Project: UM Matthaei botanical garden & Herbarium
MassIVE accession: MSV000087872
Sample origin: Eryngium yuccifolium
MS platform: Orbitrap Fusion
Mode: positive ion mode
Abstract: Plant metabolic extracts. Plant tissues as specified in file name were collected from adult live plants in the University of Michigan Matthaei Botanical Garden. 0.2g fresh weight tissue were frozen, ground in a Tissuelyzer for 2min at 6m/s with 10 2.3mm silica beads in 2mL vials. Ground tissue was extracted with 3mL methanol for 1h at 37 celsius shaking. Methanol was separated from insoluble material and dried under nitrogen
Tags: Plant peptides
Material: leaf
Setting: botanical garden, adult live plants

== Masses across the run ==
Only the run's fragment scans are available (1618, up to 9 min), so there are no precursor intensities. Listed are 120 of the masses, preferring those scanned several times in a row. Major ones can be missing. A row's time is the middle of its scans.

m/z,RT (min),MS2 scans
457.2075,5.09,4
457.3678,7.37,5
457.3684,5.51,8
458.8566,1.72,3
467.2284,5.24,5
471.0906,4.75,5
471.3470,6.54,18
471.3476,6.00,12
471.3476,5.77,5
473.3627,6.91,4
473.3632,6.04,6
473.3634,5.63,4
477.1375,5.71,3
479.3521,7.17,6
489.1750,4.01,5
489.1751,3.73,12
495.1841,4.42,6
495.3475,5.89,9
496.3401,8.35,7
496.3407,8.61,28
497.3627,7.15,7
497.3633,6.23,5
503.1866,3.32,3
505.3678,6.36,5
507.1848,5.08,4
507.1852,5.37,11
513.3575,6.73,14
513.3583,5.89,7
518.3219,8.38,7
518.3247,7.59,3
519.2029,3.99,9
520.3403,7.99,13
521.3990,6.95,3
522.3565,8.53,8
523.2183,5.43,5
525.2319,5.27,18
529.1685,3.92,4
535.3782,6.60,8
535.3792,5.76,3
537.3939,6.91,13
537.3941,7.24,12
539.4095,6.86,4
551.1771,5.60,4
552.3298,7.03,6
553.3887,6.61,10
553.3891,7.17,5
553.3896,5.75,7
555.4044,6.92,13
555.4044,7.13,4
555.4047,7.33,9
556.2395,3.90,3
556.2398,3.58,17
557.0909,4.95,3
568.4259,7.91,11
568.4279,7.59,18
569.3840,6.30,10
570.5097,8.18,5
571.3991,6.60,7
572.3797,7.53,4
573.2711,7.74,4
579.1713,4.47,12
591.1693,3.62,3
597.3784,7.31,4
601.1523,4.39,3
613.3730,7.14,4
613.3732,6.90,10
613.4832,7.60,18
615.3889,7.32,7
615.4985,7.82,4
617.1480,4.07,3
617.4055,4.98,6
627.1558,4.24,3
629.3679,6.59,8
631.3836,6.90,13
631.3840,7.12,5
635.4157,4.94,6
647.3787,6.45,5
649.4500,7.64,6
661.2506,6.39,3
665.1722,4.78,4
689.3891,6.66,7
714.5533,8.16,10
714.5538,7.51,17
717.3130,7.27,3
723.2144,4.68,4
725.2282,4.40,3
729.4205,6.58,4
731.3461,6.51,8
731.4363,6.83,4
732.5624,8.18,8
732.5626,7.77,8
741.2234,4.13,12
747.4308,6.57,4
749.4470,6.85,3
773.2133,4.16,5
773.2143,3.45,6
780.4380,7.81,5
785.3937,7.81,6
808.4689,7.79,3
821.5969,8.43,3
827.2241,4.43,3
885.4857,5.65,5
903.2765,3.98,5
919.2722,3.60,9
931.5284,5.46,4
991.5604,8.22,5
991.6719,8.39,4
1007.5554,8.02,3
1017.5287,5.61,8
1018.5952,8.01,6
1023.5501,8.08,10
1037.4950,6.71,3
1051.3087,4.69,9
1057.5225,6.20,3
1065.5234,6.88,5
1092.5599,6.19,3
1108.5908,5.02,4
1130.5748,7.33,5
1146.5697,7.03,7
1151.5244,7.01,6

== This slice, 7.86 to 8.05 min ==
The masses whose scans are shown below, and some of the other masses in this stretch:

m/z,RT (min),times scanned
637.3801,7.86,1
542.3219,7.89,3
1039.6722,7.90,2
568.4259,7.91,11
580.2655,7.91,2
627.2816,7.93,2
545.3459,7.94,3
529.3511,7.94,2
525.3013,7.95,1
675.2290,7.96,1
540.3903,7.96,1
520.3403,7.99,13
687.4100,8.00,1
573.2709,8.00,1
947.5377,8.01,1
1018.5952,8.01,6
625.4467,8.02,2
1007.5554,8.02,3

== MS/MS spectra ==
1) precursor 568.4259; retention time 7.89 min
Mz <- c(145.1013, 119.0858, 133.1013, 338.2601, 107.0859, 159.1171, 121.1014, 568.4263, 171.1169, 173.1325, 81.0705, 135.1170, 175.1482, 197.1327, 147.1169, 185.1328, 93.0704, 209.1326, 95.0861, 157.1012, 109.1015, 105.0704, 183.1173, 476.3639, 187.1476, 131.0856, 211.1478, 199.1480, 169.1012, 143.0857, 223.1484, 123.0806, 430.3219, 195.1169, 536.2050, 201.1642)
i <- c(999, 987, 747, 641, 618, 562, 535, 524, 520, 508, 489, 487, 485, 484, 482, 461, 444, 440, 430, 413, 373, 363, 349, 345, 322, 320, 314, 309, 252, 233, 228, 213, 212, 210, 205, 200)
Low-mass fragments fit 173.1325 C13H17+, 171.1169 C13H15+, 169.1012 C13H13+, 159.1171 C12H15+, 157.1012 C12H13+, 147.1169 C11H15+, 145.1013 C11H13+, 143.0857 C11H11+, 135.1170 C10H15+, 133.1013 C10H13+, 131.0856 C10H11+, 123.0806 C8H11O+, 121.1014 C9H13+, 119.0858 C9H11+, 109.1015 C8H13+, 107.0859 C8H11+, 105.0704 C8H9+, 95.0861 C7H11+, 93.0704 C7H9+, 81.0705 C6H9+. Ranked ion formulas (unconfirmed): C38H54N3O+ 0.11. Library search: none.

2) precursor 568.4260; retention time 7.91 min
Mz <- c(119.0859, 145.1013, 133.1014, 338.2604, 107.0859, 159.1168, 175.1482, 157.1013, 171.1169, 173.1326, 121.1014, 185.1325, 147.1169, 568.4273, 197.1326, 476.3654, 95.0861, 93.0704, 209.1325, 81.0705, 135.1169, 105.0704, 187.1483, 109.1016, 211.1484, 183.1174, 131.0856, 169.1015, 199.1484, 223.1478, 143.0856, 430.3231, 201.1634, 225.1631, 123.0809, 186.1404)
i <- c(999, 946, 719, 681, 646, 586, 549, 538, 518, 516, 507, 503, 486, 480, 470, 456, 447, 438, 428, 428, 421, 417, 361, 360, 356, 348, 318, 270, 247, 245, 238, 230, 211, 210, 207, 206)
Low-mass fragments fit 173.1326 C13H17+, 171.1169 C13H15+, 169.1015 C13H13+, 159.1168 C12H15+, 157.1013 C12H13+, 147.1169 C11H15+, 145.1013 C11H13+, 143.0856 C11H11+, 135.1169 C10H15+, 133.1014 C10H13+, 131.0856 C10H11+, 123.0809 C8H11O+, 121.1014 C9H13+, 119.0859 C9H11+, 109.1016 C8H13+, 107.0859 C8H11+, 105.0704 C8H9+, 95.0861 C7H11+, 93.0704 C7H9+, 81.0705 C6H9+. Ranked ion formulas (unconfirmed): C38H54N3O+ 0.25. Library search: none.

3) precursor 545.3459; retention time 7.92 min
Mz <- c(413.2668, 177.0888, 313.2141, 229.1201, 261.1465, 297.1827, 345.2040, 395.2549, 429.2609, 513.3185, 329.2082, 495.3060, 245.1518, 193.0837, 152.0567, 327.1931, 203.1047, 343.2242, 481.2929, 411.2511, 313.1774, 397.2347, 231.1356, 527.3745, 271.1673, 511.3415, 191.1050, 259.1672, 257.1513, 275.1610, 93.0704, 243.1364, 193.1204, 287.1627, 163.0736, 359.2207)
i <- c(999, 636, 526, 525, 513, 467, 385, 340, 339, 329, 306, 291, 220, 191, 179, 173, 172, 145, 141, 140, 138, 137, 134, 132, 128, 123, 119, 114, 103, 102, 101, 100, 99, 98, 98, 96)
Likely formula C30H50O7 ([M+Na]+, ion C30H50NaO7+). A better scan would help confirm this.
Annotated peaks:
- 93.0704 C7H9+
- 163.0736 C8H12NaO2+
- 177.0888 C9H14NaO2+
- 191.1050 C10H16NaO2+
- 193.0837 C9H14NaO3+
- 193.1204 C10H18NaO2+
- 203.1047 C11H16NaO2+
- 229.1201 C13H18NaO2+
- 231.1356 C13H20NaO2+
- 243.1364 C14H20NaO2+
- 245.1518 C14H22NaO2+
- 257.1513 C15H22NaO2+
- 259.1672 C15H24NaO2+
- 261.1465 C14H22NaO3+
- 271.1673 C16H24NaO2+
- 287.1627 C16H24NaO3+
- 297.1827 C18H26NaO2+
- 313.1774 C18H26NaO3+
- 313.2141 C19H30NaO2+
- 327.1931 C19H28NaO3+
- 343.2242 C20H32NaO3+
- 345.2040 C19H30NaO4+
- 359.2207 C20H32NaO4+ loss of C10H18O3
- 397.2347 C23H34NaO4+ loss of C7H16O3
- 411.2511 C24H36NaO4+ loss of C6H14O3
- 413.2668 C24H38NaO4+ loss of C6H12O3
- 429.2609 C24H38NaO5+ loss of C6H12O2
- 513.3185 C29H46NaO6+ loss of CH4O

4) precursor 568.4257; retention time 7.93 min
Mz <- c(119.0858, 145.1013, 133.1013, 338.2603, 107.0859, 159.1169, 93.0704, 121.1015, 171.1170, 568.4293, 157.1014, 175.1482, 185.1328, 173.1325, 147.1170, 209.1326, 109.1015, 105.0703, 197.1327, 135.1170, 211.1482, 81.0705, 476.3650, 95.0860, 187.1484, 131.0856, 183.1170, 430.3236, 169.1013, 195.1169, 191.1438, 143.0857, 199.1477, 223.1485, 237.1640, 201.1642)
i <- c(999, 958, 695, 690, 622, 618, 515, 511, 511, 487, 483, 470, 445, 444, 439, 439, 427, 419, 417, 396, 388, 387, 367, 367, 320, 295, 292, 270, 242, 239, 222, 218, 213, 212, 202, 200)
Low-mass fragments fit 173.1325 C13H17+, 171.1170 C13H15+, 169.1013 C13H13+, 159.1169 C12H15+, 157.1014 C12H13+, 147.1170 C11H15+, 145.1013 C11H13+, 143.0857 C11H11+, 135.1170 C10H15+, 133.1013 C10H13+, 131.0856 C10H11+, 121.1015 C9H13+, 119.0858 C9H11+, 109.1015 C8H13+, 107.0859 C8H11+, 105.0703 C8H9+, 95.0860 C7H11+, 93.0704 C7H9+, 81.0705 C6H9+. Formula: undetermined. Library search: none.

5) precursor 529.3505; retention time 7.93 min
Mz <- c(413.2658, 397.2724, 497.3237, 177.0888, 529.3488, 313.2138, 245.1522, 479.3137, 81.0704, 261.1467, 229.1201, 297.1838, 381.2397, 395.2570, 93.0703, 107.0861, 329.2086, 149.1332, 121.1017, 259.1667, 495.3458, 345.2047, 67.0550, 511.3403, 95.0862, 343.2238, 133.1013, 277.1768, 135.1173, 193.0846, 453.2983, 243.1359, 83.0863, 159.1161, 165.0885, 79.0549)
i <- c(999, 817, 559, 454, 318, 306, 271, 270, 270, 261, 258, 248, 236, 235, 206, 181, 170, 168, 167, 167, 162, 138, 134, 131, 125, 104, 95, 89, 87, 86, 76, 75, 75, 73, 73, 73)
Ion formula probably C30H50NaO6+.
Annotated peaks:
- 67.0550 C5H7+
- 79.0549 C6H7+
- 81.0704 C6H9+
- 83.0863 C6H11+
- 93.0703 C7H9+
- 95.0862 C7H11+
- 107.0861 C8H11+
- 121.1017 C9H13+
- 133.1013 C10H13+
- 135.1173 C10H15+
- 149.1332 C11H17+
- 165.0885 C8H14NaO2+
- 177.0888 C9H14NaO2+
- 193.0846 C9H14NaO3+
- 229.1201 C13H18NaO2+
- 243.1359 C14H20NaO2+
- 245.1522 C14H22NaO2+
- 259.1667 C15H24NaO2+
- 261.1467 C14H22NaO3+
- 297.1838 C18H26NaO2+
- 313.2138 C19H30NaO2+
- 329.2086 C19H30NaO3+
- 345.2047 C19H30NaO4+ loss of C11H20O2
- 395.2570 C24H36NaO3+ loss of C6H14O3
- 397.2724 C24H38NaO3+ loss of C6H12O3
- 453.2983 C27H42NaO4+ loss of C3H8O2
- 497.3237 C29H46NaO5+ loss of CH4O
- 511.3403 C30H48NaO5+ loss of H2O
- 529.3488 C30H50NaO6+ (precursor)

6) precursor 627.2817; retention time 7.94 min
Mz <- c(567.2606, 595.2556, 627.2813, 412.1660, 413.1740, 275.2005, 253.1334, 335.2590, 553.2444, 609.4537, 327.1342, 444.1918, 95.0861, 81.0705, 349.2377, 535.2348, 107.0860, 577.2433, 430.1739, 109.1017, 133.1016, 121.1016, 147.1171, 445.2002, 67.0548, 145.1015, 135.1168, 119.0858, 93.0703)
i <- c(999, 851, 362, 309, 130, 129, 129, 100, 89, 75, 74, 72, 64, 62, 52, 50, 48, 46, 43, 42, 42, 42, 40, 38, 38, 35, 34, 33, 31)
Likely formula C35H38N4O7 ([M+H]+, ion C35H39N4O7+). Class: Tetrapyrroles and derivatives.
Annotated peaks:
- 81.0705 C6H9+
- 95.0861 C7H11+
- 107.0860 C8H11+
- 109.1017 C8H13+
- 121.1016 C9H13+
- 133.1016 C10H13+
- 147.1171 C11H15+
- 253.1334 C16H17N2O+
- 275.2005 C18H27O2+
- 327.1342 C18H19N2O4+
- 412.1660 C25H22N3O3+
- 413.1740 C25H23N3O3+•
- 444.1918 C26H26N3O4+ loss of C9H13NO3
- 535.2348 C32H31N4O4+ loss of C3H8O3
- 553.2444 C32H33N4O5+ loss of C3H6O2
- 567.2606 C33H35N4O5+ loss of C2H4O2
- 595.2556 C34H35N4O6+ loss of CH4O
- 627.2813 C35H39N4O7+ (precursor)

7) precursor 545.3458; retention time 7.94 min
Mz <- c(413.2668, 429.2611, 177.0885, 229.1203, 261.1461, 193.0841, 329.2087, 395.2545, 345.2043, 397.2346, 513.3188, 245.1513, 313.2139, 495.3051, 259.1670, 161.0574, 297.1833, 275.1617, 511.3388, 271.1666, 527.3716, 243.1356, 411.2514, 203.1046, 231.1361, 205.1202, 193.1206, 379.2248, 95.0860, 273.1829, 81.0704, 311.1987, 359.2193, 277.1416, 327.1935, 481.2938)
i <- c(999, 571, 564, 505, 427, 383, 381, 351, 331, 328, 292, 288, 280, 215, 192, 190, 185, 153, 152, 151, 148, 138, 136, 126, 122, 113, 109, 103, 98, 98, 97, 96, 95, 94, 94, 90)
Likely formula C30H50O7 ([M+Na]+, ion C30H50NaO7+). A better scan would help confirm this.
Annotated peaks:
- 81.0704 C6H9+
- 95.0860 C7H11+
- 161.0574 C8H10NaO2+
- 177.0885 C9H14NaO2+
- 193.0841 C9H14NaO3+
- 193.1206 C10H18NaO2+
- 203.1046 C11H16NaO2+
- 205.1202 C11H18NaO2+
- 229.1203 C13H18NaO2+
- 231.1361 C13H20NaO2+
- 243.1356 C14H20NaO2+
- 245.1513 C14H22NaO2+
- 259.1670 C15H24NaO2+
- 261.1461 C14H22NaO3+
- 273.1829 C16H26NaO2+
- 275.1617 C15H24NaO3+
- 277.1416 C14H22NaO4+
- 297.1833 C18H26NaO2+
- 311.1987 C19H28NaO2+
- 313.2139 C19H30NaO2+
- 327.1935 C19H28NaO3+
- 329.2087 C19H30NaO3+
- 345.2043 C19H30NaO4+
- 359.2193 C20H32NaO4+ loss of C10H18O3
- 411.2514 C24H36NaO4+ loss of C6H14O3
- 413.2668 C24H38NaO4+ loss of C6H12O3
- 429.2611 C24H38NaO5+ loss of C6H12O2
- 513.3188 C29H46NaO6+ loss of CH4O

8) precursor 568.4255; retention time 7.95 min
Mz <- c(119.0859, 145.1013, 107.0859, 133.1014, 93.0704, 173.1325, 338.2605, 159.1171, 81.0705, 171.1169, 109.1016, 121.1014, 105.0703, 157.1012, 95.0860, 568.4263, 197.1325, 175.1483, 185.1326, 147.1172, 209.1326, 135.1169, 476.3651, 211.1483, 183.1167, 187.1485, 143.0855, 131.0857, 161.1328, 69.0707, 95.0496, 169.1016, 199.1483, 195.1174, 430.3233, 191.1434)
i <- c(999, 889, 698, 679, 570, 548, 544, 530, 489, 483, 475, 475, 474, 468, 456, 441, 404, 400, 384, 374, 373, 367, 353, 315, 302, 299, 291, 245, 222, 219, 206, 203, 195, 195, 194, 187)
Low-mass fragments fit 173.1325 C13H17+, 171.1169 C13H15+, 169.1016 C13H13+, 161.1328 C12H17+, 159.1171 C12H15+, 157.1012 C12H13+, 147.1172 C11H15+, 145.1013 C11H13+, 143.0855 C11H11+, 135.1169 C10H15+, 133.1014 C10H13+, 131.0857 C10H11+, 121.1014 C9H13+, 119.0859 C9H11+, 109.1016 C8H13+, 107.0859 C8H11+, 105.0703 C8H9+, 95.0860 C7H11+, 95.0496 C6H7O+, 93.0704 C7H9+, 81.0705 C6H9+, 69.0707 C5H9+. Formula: undetermined. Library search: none.

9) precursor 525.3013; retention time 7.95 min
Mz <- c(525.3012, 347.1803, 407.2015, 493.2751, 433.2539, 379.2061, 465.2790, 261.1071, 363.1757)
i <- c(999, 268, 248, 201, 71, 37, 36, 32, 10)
Losses from the precursor: CH4O to 493.2751. Ranked ion formulas (unconfirmed): C35H41O4+ 0.61; C27H45N2O6S+ 0.12. Assuming C35H41O4+: peaks explained: 493.2751 C34H37O3+, 465.2790 C33H37O2+, 433.2539 C32H33O+, 407.2015 C29H27O2+, 379.2061 C28H27O+, 347.1803 C27H23+. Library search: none.

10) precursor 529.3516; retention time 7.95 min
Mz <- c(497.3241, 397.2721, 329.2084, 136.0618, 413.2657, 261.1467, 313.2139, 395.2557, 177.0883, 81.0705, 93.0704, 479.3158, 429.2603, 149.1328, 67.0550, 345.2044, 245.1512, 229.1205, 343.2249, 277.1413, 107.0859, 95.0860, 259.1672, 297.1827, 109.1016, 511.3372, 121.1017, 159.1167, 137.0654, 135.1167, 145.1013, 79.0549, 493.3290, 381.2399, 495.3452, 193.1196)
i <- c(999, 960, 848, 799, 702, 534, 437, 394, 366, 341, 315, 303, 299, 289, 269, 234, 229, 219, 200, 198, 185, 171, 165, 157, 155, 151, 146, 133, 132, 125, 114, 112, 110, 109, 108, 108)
Low-mass fragments fit 159.1167 C12H15+, 149.1328 C11H17+, 145.1013 C11H13+, 136.0618 C5H6N5+, 135.1167 C10H15+, 121.1017 C9H13+, 109.1016 C8H13+, 107.0859 C8H11+, 95.0860 C7H11+, 93.0704 C7H9+, 81.0705 C6H9+, 79.0549 C6H7+, 67.0550 C5H7+. Often a marker: 136.0618 (protonated adenine); isomers are possible. Formula: undetermined. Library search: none.

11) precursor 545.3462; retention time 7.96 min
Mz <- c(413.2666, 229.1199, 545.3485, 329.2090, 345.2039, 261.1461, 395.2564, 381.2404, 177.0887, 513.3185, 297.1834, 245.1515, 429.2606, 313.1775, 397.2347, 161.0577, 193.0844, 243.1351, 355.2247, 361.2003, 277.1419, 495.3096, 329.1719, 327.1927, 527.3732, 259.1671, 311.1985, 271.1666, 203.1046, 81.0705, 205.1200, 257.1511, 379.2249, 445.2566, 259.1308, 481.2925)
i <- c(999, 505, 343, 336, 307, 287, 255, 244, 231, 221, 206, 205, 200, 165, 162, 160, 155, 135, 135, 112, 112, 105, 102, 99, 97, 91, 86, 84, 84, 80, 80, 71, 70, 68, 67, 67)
Ion formula probably C30H50NaO7+. A better scan would help confirm this.
Annotated peaks:
- 81.0705 C6H9+
- 161.0577 C8H10NaO2+
- 177.0887 C9H14NaO2+
- 193.0844 C9H14NaO3+
- 203.1046 C11H16NaO2+
- 205.1200 C11H18NaO2+
- 229.1199 C13H18NaO2+
- 245.1515 C14H22NaO2+
- 257.1511 C15H22NaO2+
- 259.1308 C14H20NaO3+
- 259.1671 C15H24NaO2+
- 261.1461 C14H22NaO3+
- 277.1419 C14H22NaO4+
- 297.1834 C18H26NaO2+
- 311.1985 C19H28NaO2+
- 313.1775 C18H26NaO3+
- 329.2090 C19H30NaO3+
- 345.2039 C19H30NaO4+
- 355.2247 C21H32NaO3+ loss of C9H18O4
- 361.2003 C19H30NaO5+ loss of C11H20O2
- 381.2404 C23H34NaO3+ loss of C7H16O4
- 395.2564 C24H36NaO3+ loss of C6H14O4
- 397.2347 C23H34NaO4+ loss of C7H16O3
- 413.2666 C24H38NaO4+ loss of C6H12O3
- 445.2566 C24H38NaO6+ loss of C6H12O
- 513.3185 C29H46NaO6+ loss of CH4O
- 545.3485 C30H50NaO7+ (precursor)

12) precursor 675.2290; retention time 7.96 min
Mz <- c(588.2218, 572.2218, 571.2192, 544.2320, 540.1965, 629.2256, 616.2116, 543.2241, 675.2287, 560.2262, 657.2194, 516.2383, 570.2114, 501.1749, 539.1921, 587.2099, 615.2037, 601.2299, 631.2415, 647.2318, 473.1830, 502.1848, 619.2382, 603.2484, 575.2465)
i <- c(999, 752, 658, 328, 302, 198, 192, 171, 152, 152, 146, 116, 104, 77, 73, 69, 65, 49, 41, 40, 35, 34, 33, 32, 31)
Losses from the precursor: H2O to 657.2194, CH2O2 to 629.2256. Formula: undetermined. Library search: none.

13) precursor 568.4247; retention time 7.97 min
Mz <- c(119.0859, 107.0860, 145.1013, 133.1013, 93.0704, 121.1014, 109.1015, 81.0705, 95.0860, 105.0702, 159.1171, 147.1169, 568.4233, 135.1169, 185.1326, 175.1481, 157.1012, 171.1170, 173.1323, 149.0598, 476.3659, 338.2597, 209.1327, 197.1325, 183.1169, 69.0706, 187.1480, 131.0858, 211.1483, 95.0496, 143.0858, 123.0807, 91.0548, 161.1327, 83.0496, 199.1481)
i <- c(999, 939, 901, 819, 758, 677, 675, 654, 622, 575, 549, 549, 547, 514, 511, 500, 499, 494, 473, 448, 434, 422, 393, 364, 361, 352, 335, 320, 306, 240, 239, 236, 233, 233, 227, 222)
Low-mass fragments fit 171.1170 C13H15+, 161.1327 C12H17+, 159.1171 C12H15+, 157.1012 C12H13+, 147.1169 C11H15+, 145.1013 C11H13+, 143.0858 C11H11+, 135.1169 C10H15+, 133.1013 C10H13+, 131.0858 C10H11+, 123.0807 C8H11O+, 121.1014 C9H13+, 119.0859 C9H11+, 109.1015 C8H13+, 107.0860 C8H11+, 105.0702 C8H9+, 95.0860 C7H11+, 95.0496 C6H7O+, 93.0704 C7H9+, 91.0548 C7H7+, 83.0496 C5H7O+, 81.0705 C6H9+, 69.0706 C5H9+. Often a marker: 91.0548 (benzyl or tropylium); isomers are possible. Formula: undetermined. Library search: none.

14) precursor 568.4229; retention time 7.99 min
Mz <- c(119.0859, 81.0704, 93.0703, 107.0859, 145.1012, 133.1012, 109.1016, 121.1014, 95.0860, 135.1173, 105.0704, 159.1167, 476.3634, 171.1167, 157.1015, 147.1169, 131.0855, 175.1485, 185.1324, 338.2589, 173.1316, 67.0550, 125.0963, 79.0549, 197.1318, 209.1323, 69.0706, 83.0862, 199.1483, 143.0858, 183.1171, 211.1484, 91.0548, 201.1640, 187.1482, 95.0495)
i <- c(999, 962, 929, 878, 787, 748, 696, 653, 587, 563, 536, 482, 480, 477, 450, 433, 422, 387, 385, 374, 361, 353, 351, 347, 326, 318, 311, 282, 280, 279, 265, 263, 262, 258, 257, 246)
Low-mass fragments fit 171.1167 C13H15+, 157.1015 C12H13+, 147.1169 C11H15+, 145.1012 C11H13+, 143.0858 C11H11+, 135.1173 C10H15+, 133.1012 C10H13+, 131.0855 C10H11+, 125.0963 C8H13O+, 121.1014 C9H13+, 119.0859 C9H11+, 109.1016 C8H13+, 107.0859 C8H11+, 105.0704 C8H9+, 95.0860 C7H11+, 95.0495 C6H7O+, 93.0703 C7H9+, 91.0548 C7H7+, 83.0862 C6H11+, 81.0704 C6H9+, 79.0549 C6H7+, 69.0706 C5H9+, 67.0550 C5H7+. Often a marker: 91.0548 (benzyl or tropylium); isomers are possible. Formula: undetermined. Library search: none.

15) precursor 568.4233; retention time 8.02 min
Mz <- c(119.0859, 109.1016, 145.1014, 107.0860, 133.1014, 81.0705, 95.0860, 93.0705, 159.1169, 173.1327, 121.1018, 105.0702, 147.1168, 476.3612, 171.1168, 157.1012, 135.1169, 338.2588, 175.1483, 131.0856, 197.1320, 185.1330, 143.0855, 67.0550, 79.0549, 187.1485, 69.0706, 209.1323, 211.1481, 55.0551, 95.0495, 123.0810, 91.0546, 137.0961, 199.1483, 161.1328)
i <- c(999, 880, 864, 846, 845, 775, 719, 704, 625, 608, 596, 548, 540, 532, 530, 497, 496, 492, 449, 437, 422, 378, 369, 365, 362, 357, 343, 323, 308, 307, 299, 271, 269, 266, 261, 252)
Low-mass fragments fit 173.1327 C13H17+, 171.1168 C13H15+, 161.1328 C12H17+, 159.1169 C12H15+, 157.1012 C12H13+, 147.1168 C11H15+, 145.1014 C11H13+, 143.0855 C11H11+, 135.1169 C10H15+, 133.1014 C10H13+, 131.0856 C10H11+, 123.0810 C8H11O+, 121.1018 C9H13+, 119.0859 C9H11+, 109.1016 C8H13+, 107.0860 C8H11+, 105.0702 C8H9+, 95.0860 C7H11+, 95.0495 C6H7O+, 93.0705 C7H9+, 91.0546 C7H7+, 81.0705 C6H9+, 79.0549 C6H7+, 69.0706 C5H9+, 67.0550 C5H7+. Often a marker: 91.0546 (benzyl or tropylium); isomers are possible. Ranked ion formulas (unconfirmed): C32H58NO7+ 0.15. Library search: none.

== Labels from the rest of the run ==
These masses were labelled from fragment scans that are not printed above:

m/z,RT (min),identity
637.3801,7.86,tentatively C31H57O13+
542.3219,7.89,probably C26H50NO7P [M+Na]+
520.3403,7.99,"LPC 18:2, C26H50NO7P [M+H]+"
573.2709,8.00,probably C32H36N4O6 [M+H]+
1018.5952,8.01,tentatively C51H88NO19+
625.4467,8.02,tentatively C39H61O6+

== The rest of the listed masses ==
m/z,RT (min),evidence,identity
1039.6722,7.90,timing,probably [2M+H]+ of the molecule that gives 542.3219 (C26H50NO7P)
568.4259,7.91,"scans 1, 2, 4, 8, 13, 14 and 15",not assigned
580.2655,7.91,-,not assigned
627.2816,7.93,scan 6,probably C35H38N4O7 [M+H]+
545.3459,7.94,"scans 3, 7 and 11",probably C30H50O7 [M+Na]+
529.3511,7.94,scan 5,tentatively C30H50NaO6+
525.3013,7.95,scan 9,not assigned
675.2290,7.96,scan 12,not assigned
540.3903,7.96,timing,probably [M+NH4]+ of the molecule that gives 545.3459 (C30H50O7)
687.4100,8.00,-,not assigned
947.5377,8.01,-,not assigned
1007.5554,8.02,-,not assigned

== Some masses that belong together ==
- At 7.89 min, 2 masses probably come from one molecule, C26H50NO7P: 542.3219 [M+Na]+ and 1039.6722 [2M+H]+.
- At 7.94 min, 2 masses probably come from one molecule, C30H50O7: 545.3459 [M+Na]+ and 540.3903 [M+NH4]+.